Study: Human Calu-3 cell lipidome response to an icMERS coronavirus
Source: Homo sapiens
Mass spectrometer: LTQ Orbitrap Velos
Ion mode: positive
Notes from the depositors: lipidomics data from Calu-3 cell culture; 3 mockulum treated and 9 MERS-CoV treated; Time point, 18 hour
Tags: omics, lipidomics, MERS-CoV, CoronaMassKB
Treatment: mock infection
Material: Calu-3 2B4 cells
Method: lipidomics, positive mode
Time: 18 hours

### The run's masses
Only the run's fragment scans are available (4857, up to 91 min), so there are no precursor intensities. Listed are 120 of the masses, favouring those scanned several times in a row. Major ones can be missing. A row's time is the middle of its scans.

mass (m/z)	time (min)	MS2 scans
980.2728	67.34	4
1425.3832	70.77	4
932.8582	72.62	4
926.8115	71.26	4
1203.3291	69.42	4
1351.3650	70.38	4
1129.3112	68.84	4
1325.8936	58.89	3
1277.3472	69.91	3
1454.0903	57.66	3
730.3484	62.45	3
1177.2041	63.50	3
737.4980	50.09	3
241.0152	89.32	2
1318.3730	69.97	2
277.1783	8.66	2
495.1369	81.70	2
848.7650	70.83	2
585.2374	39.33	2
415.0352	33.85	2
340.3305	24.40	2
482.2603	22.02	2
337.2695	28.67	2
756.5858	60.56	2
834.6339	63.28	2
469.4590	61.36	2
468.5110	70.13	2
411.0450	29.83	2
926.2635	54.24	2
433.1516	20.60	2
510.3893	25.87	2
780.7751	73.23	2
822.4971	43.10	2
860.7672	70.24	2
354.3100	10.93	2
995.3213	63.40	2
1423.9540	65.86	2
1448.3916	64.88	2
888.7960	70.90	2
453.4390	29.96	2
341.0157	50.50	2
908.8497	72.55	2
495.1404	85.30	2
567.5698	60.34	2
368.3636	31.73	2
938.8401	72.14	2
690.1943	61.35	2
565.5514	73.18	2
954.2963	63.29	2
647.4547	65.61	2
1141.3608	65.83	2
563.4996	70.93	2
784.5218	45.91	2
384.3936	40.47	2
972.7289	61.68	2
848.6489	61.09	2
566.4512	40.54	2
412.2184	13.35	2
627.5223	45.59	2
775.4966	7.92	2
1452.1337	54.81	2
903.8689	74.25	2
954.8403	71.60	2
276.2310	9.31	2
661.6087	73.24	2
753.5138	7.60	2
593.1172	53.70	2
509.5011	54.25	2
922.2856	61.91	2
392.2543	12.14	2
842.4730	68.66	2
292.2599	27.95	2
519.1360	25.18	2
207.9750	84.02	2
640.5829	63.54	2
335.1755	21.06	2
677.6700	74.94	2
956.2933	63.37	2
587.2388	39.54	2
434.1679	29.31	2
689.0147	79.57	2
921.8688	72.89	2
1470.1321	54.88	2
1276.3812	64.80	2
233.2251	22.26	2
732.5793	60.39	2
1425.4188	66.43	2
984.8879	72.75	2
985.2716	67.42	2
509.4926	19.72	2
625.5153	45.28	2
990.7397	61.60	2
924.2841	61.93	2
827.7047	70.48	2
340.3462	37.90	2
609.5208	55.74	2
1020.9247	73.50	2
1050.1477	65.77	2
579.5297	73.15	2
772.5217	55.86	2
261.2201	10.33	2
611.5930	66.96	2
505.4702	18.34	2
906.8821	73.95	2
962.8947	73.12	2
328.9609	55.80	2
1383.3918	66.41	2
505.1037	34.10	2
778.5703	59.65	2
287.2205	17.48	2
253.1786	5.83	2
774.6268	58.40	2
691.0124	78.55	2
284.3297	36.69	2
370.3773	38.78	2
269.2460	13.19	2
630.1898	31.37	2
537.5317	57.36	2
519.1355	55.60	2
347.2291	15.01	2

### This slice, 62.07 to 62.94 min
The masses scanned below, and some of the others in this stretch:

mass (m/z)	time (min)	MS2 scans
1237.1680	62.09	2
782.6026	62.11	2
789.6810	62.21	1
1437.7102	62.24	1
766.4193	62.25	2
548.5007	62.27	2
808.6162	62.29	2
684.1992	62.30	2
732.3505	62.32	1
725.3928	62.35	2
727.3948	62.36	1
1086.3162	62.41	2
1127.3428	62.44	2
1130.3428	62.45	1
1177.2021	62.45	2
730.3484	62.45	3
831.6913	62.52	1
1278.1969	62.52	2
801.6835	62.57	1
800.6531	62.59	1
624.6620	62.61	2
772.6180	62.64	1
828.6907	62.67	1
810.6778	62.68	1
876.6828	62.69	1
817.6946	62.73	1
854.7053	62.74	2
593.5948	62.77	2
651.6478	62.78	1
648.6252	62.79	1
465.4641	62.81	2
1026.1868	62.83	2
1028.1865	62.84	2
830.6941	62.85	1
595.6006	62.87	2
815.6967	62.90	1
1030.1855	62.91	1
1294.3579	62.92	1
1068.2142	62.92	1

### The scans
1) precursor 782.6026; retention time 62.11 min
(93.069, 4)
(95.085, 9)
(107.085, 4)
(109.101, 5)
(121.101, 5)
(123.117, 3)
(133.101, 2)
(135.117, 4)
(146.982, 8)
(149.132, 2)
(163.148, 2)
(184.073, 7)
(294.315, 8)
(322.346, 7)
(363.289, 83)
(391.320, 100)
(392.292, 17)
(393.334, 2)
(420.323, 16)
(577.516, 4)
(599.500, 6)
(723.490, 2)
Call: Ion formula C45H85NO7P+; adduct and structure open. Confidence 0.97.

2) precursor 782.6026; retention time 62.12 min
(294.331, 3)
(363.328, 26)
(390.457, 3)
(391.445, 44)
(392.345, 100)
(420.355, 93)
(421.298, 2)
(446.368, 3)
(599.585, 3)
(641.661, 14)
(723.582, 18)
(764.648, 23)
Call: Tentative composition C45H85NO7P+.

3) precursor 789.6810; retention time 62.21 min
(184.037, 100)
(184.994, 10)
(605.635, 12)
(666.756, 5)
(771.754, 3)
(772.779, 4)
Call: Tentatively the lipid SM 40:0;O2 (C45H93N2O6P, [M+H]+). Another ion of the same compound would help confirm this. Confidence 0.68.

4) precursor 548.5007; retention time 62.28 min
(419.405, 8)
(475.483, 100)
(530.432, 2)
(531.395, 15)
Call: Ion formula C35H66NO3+; adduct and structure open. A better scan would help confirm this.

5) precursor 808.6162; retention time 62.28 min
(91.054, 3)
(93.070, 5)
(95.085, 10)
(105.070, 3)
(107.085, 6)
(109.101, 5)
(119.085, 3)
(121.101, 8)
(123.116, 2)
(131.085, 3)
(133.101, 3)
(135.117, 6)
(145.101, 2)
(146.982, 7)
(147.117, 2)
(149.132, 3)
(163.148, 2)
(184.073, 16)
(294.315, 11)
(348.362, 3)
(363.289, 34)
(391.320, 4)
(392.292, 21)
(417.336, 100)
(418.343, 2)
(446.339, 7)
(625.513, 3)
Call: Ion formula C47H87NO7P+; adduct and structure open. Confidence 0.98.

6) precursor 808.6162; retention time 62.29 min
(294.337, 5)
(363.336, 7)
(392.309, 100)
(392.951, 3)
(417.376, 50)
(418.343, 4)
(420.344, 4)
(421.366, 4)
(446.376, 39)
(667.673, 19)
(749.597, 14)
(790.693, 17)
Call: Ion formula C47H87NO7P+; adduct and structure open. A better scan would help confirm this.

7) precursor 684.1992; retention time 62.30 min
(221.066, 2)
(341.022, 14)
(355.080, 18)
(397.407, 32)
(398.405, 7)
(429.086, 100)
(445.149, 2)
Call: Likely siloxane background ion. A better scan would help confirm this. Confidence 0.93.

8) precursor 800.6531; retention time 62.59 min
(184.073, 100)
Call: ether phosphatidylcholine; PC O-38:2; C46H90NO7P; [M+H]+. Only the total of carbons and double bonds is known.

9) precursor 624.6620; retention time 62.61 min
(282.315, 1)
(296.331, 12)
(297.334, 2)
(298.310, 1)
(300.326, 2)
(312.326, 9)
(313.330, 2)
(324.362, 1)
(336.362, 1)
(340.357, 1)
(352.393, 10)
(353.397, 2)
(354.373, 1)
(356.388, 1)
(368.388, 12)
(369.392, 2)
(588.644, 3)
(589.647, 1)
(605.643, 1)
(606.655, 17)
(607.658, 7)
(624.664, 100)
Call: Peaks explained: 606.655 C41H84NO+, 368.388 C24H50NO+, 352.393 C24H50N+, 296.331 C20H42N+. C41H86NO2+; most likely C41H85NO2 as [M+H]+. No structure assigned. Confidence 0.88.

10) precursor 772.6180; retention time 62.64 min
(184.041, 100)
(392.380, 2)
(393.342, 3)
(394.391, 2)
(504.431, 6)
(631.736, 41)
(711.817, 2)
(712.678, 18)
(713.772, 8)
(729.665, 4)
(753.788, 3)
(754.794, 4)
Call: Tentative composition C44H87NO7P+.

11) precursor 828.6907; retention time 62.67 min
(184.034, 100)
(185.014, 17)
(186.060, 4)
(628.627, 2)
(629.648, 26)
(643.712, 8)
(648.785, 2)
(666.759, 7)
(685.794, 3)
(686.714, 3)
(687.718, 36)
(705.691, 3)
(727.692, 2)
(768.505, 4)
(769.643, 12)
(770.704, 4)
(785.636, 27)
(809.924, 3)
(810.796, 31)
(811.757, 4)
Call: Tentative composition C48H94NO9+. A better scan would help confirm this. Some main peaks are unassigned, so the spectrum may be mixed.

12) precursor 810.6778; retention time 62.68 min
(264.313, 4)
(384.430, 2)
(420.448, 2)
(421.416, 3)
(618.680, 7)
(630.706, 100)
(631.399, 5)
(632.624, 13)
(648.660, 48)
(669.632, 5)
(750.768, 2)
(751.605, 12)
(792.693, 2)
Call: Losses from the precursor: C3H9N to 751.605. Tentative composition C48H92NO8+. A better scan would help confirm this. Confidence 0.71.

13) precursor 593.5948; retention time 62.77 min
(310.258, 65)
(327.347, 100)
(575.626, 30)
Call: Tentative composition C38H77N2O2+. A better scan would help confirm this.

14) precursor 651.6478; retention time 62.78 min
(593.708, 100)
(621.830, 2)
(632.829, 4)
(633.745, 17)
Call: Likely inorganic or metal-containing ion. A better scan would help confirm this. Confidence 0.78.

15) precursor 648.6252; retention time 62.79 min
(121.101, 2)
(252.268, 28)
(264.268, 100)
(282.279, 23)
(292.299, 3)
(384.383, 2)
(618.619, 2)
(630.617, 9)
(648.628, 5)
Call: Level 3: Cer 18:1;O2/24:1 | C42H81NO3 | [M+H]+. Double-bond positions are not determined.

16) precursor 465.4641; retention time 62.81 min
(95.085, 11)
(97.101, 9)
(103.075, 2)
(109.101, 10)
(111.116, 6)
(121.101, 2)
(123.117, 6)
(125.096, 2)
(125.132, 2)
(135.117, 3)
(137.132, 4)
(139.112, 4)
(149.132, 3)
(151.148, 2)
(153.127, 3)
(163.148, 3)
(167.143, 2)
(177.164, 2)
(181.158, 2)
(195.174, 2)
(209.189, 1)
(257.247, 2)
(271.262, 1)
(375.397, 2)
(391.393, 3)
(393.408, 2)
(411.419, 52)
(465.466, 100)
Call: Tentative composition C31H61O2+. Another ion of the same compound would help confirm this. Confidence 0.83.

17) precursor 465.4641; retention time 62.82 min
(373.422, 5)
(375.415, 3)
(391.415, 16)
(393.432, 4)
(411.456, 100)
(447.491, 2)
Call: Tentative composition C31H61O2+. Another ion of the same compound would help confirm this. Confidence 0.79.

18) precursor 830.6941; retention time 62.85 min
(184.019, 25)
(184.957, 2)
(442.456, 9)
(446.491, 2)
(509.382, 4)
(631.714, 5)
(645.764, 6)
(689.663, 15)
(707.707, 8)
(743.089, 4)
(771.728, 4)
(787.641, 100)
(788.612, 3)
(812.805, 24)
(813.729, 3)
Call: C48H97NO7P+; most likely C48H96NO7P as [M+H]+. No structure assigned. Confidence 0.87. Class: Glycerophospholipids. A better scan would help confirm this.

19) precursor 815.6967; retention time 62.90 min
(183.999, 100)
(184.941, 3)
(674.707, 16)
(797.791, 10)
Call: Tentative composition C47H96N2O6P+.

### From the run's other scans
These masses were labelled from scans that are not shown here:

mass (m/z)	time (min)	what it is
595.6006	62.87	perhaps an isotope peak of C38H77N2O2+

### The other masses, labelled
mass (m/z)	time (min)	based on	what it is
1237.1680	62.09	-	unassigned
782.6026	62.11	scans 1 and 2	C45H85NO7P+
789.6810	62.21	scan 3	tentatively SM 40:0;O2, C45H93N2O6P [M+H]+
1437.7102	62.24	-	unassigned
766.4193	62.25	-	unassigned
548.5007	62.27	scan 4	probably C35H66NO3+
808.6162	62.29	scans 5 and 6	C47H87NO7P+
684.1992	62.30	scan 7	probably a siloxane background ion
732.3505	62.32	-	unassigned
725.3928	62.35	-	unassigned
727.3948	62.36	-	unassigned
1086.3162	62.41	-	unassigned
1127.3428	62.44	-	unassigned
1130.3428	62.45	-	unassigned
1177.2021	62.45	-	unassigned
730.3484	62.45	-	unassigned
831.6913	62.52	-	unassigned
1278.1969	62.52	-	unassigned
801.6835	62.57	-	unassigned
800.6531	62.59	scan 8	PC O-38:2, C46H90NO7P [M+H]+
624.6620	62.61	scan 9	probably C41H85NO2 [M+H]+
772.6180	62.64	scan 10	tentatively C44H87NO7P+
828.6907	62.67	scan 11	tentatively C48H94NO9+ (the spectrum may be mixed)
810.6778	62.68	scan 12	tentatively C48H92NO8+
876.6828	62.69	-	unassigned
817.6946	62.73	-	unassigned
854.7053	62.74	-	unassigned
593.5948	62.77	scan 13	tentatively C38H77N2O2+
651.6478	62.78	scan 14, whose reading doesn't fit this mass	unassigned
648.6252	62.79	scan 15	Cer 18:1;O2/24:1, C42H81NO3 [M+H]+
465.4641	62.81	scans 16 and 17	tentatively C31H61O2+
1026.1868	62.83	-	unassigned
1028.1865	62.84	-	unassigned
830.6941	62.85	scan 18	probably C48H96NO7P [M+H]+
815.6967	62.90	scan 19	tentatively C47H96N2O6P+
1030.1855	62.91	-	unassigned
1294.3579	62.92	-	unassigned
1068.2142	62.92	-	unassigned